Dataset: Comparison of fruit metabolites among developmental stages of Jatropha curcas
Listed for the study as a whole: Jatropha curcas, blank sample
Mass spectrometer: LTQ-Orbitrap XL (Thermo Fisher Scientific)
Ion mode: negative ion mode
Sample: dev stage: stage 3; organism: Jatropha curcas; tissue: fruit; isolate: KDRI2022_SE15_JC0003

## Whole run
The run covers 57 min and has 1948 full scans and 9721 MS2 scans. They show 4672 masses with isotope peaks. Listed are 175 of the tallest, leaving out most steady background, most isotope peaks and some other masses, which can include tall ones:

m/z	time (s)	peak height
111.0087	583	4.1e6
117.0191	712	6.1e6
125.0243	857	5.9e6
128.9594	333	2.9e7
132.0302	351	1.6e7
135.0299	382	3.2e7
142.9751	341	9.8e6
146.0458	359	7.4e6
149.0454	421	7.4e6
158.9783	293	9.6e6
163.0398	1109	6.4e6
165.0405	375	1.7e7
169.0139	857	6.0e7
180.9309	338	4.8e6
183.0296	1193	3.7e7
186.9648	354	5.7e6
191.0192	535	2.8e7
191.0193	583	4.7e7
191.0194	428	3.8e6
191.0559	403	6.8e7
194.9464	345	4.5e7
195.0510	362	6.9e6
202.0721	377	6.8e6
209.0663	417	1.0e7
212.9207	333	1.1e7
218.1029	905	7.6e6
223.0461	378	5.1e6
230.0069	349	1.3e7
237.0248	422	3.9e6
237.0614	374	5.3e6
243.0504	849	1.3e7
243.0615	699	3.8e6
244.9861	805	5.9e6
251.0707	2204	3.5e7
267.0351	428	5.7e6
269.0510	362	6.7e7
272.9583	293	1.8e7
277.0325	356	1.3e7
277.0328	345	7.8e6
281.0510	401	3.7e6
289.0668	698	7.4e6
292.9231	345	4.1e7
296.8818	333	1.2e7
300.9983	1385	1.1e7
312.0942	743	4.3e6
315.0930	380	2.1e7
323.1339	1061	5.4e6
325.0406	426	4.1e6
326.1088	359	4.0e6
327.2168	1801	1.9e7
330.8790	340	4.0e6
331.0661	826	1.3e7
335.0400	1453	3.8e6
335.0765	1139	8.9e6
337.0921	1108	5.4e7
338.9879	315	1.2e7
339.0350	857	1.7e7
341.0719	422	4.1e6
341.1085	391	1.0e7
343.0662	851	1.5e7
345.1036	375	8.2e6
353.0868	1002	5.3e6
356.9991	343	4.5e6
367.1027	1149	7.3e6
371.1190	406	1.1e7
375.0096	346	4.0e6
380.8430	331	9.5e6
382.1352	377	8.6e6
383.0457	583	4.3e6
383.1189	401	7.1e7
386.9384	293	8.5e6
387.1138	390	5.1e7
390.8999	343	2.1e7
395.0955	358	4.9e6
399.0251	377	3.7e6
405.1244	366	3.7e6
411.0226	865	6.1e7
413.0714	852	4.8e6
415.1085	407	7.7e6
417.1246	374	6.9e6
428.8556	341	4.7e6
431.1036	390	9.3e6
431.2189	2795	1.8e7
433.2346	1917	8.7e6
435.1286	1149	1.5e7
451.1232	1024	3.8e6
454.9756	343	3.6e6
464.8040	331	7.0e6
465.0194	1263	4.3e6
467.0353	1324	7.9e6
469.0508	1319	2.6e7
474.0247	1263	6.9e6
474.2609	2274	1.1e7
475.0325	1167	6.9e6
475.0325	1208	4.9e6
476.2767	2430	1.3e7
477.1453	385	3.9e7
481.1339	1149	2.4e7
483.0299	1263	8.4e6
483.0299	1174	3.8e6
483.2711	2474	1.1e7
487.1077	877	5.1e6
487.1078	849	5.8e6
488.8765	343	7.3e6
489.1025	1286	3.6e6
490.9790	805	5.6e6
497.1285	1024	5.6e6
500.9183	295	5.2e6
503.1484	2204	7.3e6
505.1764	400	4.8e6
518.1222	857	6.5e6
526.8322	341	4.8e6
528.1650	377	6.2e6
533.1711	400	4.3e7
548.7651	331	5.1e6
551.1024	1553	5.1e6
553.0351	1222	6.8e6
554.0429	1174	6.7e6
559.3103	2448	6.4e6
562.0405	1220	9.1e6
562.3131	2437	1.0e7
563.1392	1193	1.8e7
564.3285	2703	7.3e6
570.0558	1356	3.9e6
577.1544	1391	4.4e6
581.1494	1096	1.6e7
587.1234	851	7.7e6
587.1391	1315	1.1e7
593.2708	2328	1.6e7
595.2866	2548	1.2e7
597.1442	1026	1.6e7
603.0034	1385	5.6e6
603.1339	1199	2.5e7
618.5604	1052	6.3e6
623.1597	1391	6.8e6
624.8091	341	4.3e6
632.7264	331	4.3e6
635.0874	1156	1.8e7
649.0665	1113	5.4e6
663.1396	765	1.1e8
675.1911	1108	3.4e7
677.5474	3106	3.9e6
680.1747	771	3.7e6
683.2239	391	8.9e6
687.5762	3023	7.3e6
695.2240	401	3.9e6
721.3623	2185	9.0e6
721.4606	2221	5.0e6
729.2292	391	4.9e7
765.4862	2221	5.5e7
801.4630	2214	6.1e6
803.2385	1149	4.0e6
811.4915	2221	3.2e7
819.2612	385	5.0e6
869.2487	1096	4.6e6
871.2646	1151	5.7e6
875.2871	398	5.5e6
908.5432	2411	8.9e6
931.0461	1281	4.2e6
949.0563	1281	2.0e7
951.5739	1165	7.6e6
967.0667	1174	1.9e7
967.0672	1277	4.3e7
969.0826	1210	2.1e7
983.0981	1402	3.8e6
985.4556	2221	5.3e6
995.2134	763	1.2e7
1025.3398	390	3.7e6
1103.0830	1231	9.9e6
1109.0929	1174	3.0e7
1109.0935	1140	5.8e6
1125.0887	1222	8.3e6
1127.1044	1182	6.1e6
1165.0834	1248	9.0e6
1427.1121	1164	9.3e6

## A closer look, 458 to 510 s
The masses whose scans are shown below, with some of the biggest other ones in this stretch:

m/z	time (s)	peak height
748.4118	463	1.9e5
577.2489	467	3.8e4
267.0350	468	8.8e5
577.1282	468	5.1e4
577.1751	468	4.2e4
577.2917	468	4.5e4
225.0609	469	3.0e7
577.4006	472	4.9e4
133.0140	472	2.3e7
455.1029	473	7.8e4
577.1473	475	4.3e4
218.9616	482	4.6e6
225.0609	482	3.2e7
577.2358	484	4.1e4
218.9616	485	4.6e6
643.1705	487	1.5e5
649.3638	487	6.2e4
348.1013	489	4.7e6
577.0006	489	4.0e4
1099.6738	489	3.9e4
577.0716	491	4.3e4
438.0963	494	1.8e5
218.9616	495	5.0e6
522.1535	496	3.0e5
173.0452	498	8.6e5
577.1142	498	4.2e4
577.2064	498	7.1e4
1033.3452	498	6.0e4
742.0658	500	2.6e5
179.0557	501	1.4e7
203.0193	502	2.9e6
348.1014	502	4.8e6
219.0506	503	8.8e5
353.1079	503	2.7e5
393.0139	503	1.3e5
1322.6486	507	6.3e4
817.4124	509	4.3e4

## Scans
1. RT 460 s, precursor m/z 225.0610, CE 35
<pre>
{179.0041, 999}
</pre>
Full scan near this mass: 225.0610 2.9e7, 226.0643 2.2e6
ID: Best ion formula, uncertain: C7H13O8-. This ion alone may not settle the call. Some main peaks are unassigned, so the spectrum may be mixed.

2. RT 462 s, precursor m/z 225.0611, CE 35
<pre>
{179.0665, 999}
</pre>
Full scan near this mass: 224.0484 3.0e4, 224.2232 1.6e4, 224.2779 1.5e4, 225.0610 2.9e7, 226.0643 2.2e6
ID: Best ion formula, uncertain: C7H13O8-. This ion alone may not settle the call. Some main peaks are unassigned, so the spectrum may be mixed.

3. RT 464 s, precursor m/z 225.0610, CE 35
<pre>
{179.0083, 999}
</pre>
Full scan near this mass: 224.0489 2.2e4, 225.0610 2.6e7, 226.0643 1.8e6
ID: The ion is C7H13O8-. This ion alone may not settle the call. Some main peaks are unassigned, so the spectrum may be mixed.

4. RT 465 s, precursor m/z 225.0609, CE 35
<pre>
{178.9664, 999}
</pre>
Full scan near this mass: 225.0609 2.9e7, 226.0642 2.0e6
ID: Best ion formula, uncertain: C7H13O8-. This ion alone may not settle the call. Some main peaks are unassigned, so the spectrum may be mixed.

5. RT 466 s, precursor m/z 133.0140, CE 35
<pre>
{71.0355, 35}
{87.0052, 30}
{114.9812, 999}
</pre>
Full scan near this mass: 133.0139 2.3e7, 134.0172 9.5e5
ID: Best ion formula, uncertain: C4H5O5-. Some main peaks are unassigned, so the spectrum may be mixed.

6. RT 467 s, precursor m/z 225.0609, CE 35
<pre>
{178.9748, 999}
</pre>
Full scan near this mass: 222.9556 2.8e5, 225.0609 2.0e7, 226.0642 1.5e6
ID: Best ion formula, uncertain: C7H13O8-. This ion alone may not settle the call. Some main peaks are unassigned, so the spectrum may be mixed.

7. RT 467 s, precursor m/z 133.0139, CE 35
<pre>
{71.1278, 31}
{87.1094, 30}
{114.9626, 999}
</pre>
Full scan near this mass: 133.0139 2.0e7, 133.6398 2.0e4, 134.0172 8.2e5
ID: Best ion formula, uncertain: C4H5O5-. This scan alone may not settle the call. Some main peaks are unassigned, so the spectrum may be mixed.

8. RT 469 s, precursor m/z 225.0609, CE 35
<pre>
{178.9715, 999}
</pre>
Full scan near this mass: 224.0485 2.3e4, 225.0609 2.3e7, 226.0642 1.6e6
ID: Best ion formula, uncertain: C7H13O8-. This ion alone may not settle the call. Some main peaks are unassigned, so the spectrum may be mixed.

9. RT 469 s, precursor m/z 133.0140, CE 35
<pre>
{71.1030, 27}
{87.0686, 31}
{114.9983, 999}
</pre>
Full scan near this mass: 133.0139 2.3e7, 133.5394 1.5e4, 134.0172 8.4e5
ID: Reads as inorganic or metal-containing ion. This scan alone may not settle the call.

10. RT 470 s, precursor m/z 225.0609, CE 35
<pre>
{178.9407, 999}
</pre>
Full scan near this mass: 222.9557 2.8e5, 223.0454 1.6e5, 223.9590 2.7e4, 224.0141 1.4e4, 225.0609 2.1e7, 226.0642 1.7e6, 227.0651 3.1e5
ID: Best ion formula, uncertain: C7H13O8-. This ion alone may not settle the call. Some main peaks are unassigned, so the spectrum may be mixed.

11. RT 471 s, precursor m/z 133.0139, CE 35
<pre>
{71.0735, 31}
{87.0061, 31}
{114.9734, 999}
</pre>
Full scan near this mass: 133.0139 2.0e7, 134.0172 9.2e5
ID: Best ion formula, uncertain: C4H5O5-. Some main peaks are unassigned, so the spectrum may be mixed.

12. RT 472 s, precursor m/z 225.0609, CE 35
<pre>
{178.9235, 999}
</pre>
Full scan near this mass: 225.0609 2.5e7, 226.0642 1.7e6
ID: Best ion formula, uncertain: C7H13O8-. This ion alone may not settle the call. Some main peaks are unassigned, so the spectrum may be mixed.

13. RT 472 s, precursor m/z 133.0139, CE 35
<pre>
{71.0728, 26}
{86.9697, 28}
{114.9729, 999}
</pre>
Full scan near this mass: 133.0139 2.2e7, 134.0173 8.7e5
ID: The ion is C4H5O5-. This scan alone may not settle the call. Some main peaks are unassigned, so the spectrum may be mixed.

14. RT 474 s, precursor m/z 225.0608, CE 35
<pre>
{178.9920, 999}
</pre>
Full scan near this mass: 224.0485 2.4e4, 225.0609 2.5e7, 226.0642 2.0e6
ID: Best ion formula, uncertain: C7H13O8-. This ion alone may not settle the call. Some main peaks are unassigned, so the spectrum may be mixed.

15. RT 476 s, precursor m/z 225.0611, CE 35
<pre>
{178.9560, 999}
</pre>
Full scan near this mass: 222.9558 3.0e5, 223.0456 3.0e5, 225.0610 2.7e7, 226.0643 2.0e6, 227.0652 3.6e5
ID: Best ion formula, uncertain: C7H13O8-. This ion alone may not settle the call. Some main peaks are unassigned, so the spectrum may be mixed.

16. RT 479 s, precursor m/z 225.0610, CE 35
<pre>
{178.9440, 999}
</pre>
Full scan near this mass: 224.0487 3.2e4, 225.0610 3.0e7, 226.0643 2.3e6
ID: The ion is C7H13O8-. This ion alone may not settle the call. Some main peaks are unassigned, so the spectrum may be mixed.

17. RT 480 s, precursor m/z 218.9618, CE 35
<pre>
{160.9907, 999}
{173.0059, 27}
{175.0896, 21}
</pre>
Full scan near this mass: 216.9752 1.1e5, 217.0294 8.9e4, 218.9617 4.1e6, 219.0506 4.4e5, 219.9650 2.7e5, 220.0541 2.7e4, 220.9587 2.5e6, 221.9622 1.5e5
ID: Best ion formula, uncertain: C8H5Cl2O3-. This scan alone may not settle the call. Some main peaks are unassigned, so the spectrum may be mixed.

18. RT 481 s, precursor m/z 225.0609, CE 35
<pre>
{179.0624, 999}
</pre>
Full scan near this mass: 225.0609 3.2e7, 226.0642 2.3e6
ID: Best ion formula, uncertain: C7H13O8-. This ion alone may not settle the call. Some main peaks are unassigned, so the spectrum may be mixed.

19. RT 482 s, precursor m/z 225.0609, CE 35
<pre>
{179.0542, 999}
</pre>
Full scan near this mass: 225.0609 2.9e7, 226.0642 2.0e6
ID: Best ion formula, uncertain: C7H13O8-. This ion alone may not settle the call.

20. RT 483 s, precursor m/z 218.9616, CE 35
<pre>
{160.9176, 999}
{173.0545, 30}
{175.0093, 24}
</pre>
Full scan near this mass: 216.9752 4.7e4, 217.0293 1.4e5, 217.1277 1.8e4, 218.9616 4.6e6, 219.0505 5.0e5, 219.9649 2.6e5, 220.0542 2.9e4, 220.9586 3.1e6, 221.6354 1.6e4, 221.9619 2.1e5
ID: The ion is C8H5Cl2O3-. This scan alone may not settle the call. Some main peaks are unassigned, so the spectrum may be mixed.

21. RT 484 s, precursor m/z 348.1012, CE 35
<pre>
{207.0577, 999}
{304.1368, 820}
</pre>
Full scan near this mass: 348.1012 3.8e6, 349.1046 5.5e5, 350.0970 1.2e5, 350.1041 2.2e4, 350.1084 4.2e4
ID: [M-H]- of C16H19N3O4S; a weak lead is Ampicillin, CC1(C)SC2C(NC(=O)C(N)c3ccccc3)C(=O)N2C1C(=O)O or something close to it.

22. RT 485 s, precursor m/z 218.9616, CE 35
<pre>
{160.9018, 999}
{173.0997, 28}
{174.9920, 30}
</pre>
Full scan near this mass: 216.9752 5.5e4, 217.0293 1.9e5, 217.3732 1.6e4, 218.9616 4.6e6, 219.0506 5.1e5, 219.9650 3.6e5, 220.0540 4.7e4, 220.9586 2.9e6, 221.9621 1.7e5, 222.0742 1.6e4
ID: The ion is C8H5Cl2O3-. This scan alone may not settle the call. Some main peaks are unassigned, so the spectrum may be mixed.

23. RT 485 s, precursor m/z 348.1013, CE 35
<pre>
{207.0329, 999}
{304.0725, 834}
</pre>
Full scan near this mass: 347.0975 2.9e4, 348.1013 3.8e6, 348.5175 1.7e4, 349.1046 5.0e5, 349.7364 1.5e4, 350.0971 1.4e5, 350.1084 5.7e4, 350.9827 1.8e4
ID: [M-H]- of C16H19N3O4S; a weak lead is Ampicillin, CC1(C)SC2C(NC(=O)C(N)c3ccccc3)C(=O)N2C1C(=O)O or something close to it. This scan alone may not settle the call.

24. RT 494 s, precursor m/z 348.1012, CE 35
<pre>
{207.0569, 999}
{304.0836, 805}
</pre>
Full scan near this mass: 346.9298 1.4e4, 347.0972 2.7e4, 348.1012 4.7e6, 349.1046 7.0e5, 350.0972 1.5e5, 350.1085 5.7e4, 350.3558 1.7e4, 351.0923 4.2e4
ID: [M-H]- of C16H19N3O4S; a weak lead is Ampicillin, CC1(C)SC2C(NC(=O)C(N)c3ccccc3)C(=O)N2C1C(=O)O or something close to it. This scan alone may not settle the call.
Assigned peaks: 207.0569: C13H7N2O-

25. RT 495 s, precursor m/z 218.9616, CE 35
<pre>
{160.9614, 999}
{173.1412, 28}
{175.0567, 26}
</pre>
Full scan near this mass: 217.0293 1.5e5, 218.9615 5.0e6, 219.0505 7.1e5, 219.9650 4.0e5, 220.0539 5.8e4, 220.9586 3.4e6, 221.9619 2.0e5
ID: The ion is C8H5Cl2O3-. This scan alone may not settle the call. Some main peaks are unassigned, so the spectrum may be mixed.

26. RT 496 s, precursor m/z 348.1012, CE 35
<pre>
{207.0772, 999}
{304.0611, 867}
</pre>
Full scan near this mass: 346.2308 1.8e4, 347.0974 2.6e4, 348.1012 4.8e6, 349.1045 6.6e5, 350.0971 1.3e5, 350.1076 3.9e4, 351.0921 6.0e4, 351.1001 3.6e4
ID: [M-H]- of C16H19N3O4S; a weak lead is Ampicillin, CC1(C)SC2C(NC(=O)C(N)c3ccccc3)C(=O)N2C1C(=O)O or something close to it. This scan alone may not settle the call.
Assigned peaks: 207.0772: C10H11N2O3-

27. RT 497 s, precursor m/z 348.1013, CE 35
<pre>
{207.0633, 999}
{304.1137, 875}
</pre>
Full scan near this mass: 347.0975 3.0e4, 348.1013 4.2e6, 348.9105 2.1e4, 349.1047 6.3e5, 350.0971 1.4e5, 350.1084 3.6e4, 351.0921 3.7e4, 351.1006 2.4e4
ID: [M-H]- of C16H19N3O4S; probably Ampicillin, CC1(C)SC2C(NC(=O)C(N)c3ccccc3)C(=O)N2C1C(=O)O or a near isomer.
Assigned peaks: 304.1137: C15H18N3O2S-

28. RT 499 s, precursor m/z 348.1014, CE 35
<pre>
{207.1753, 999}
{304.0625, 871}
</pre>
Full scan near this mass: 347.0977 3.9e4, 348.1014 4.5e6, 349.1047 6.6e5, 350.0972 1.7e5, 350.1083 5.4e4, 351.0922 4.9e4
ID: Best ion formula, uncertain: C16H18N3O4S-. This scan alone may not settle the call. Some main peaks are unassigned, so the spectrum may be mixed.

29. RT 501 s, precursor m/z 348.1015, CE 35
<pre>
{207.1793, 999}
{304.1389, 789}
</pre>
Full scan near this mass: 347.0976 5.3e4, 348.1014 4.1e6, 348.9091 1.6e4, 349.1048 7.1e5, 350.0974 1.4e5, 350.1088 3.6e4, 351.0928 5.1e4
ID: Best ion formula, uncertain: C16H18N3O4S-. This scan alone may not settle the call. Some main peaks are unassigned, so the spectrum may be mixed.

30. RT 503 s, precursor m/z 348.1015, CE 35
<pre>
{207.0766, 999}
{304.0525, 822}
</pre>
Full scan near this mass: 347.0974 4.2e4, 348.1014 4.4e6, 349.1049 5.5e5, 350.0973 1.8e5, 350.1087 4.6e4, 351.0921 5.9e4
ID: [M-H]- of C16H19N3O4S; a weak lead is Ampicillin, CC1(C)SC2C(NC(=O)C(N)c3ccccc3)C(=O)N2C1C(=O)O or something close to it. This scan alone may not settle the call.
Assigned peaks: 207.0766: C10H11N2O3-

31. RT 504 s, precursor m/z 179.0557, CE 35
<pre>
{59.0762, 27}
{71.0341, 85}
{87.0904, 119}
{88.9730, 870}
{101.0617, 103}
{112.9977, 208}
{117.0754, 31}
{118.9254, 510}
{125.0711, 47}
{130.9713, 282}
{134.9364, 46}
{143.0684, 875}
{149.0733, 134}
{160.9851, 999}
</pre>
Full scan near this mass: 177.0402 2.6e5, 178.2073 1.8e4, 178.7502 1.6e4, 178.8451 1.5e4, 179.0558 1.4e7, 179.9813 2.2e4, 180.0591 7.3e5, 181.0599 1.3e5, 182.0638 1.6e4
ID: The ion is C6H11O6-. This ion alone may not settle the call. Some main peaks are unassigned, so the spectrum may be mixed.

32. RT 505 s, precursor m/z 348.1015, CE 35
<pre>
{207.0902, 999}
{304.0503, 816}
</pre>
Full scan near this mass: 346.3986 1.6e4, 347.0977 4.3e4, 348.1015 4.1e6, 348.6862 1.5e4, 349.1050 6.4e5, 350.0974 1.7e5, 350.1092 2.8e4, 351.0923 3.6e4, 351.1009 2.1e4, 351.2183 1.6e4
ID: [M-H]- of C16H19N3O4S; a weak lead is Ampicillin, CC1(C)SC2C(NC(=O)C(N)c3ccccc3)C(=O)N2C1C(=O)O or something close to it. This scan alone may not settle the call.

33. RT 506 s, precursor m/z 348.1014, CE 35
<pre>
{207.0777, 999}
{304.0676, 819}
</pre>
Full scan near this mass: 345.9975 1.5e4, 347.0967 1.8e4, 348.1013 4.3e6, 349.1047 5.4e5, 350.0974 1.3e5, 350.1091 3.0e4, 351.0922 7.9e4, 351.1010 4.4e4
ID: [M-H]- of C16H19N3O4S; a weak lead is Ampicillin, CC1(C)SC2C(NC(=O)C(N)c3ccccc3)C(=O)N2C1C(=O)O or something close to it. This scan alone may not settle the call.
Assigned peaks: 304.0676: C15H14NO4S- | 207.0777: C10H11N2O3-

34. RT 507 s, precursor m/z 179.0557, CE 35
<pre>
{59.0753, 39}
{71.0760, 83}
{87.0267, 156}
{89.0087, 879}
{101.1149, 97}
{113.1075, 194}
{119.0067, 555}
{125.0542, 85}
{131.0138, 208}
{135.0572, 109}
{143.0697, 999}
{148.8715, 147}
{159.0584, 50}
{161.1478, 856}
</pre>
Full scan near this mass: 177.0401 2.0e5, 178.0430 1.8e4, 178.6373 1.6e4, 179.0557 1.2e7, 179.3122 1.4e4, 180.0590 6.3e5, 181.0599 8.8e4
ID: The ion is C6H11O6-. This ion alone may not settle the call. Some main peaks are unassigned, so the spectrum may be mixed.

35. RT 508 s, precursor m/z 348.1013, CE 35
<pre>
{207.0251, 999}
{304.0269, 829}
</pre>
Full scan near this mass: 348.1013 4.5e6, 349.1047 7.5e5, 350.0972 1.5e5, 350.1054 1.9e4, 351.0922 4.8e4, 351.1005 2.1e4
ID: [M-H]- of C16H19N3O4S; a weak lead is Ampicillin, CC1(C)SC2C(NC(=O)C(N)c3ccccc3)C(=O)N2C1C(=O)O or something close to it. This scan alone may not settle the call.
Assigned peaks: 207.0251: C9H7N2O2S-

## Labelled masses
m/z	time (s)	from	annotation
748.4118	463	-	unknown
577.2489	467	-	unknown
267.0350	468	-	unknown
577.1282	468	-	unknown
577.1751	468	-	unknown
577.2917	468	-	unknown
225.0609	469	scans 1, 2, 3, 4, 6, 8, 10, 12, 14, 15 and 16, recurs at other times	tentatively C7H13O8- (the spectrum may be mixed) (perhaps background, or a peak's tail)
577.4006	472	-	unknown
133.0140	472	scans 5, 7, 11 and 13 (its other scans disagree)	tentatively C4H5O5- (the spectrum may be mixed)
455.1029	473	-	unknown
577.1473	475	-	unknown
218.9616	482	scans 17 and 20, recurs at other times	tentatively C8H5Cl2O3- (the spectrum may be mixed) (perhaps background, or a peak's tail)
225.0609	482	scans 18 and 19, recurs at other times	tentatively C7H13O8- (the spectrum may be mixed) (perhaps background, or a peak's tail)
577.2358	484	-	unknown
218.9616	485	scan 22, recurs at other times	probably C8H5Cl2O3- (the spectrum may be mixed) (perhaps background, or a peak's tail)
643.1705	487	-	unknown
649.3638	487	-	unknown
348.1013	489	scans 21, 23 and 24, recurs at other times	tentatively Ampicillin or an isomer, C16H19N3O4S [M-H]- (perhaps background, or a peak's tail)
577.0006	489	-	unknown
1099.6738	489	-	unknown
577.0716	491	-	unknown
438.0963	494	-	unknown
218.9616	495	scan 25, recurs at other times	probably C8H5Cl2O3- (the spectrum may be mixed) (perhaps background, or a peak's tail)
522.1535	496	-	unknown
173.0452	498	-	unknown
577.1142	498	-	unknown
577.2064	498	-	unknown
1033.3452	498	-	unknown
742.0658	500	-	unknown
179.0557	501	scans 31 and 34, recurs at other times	probably C6H11O6- (the spectrum may be mixed) (perhaps background, or a peak's tail)
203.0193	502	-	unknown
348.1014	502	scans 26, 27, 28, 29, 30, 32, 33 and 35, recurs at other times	likely Ampicillin or an isomer, C16H19N3O4S [M-H]- (perhaps background, or a peak's tail)
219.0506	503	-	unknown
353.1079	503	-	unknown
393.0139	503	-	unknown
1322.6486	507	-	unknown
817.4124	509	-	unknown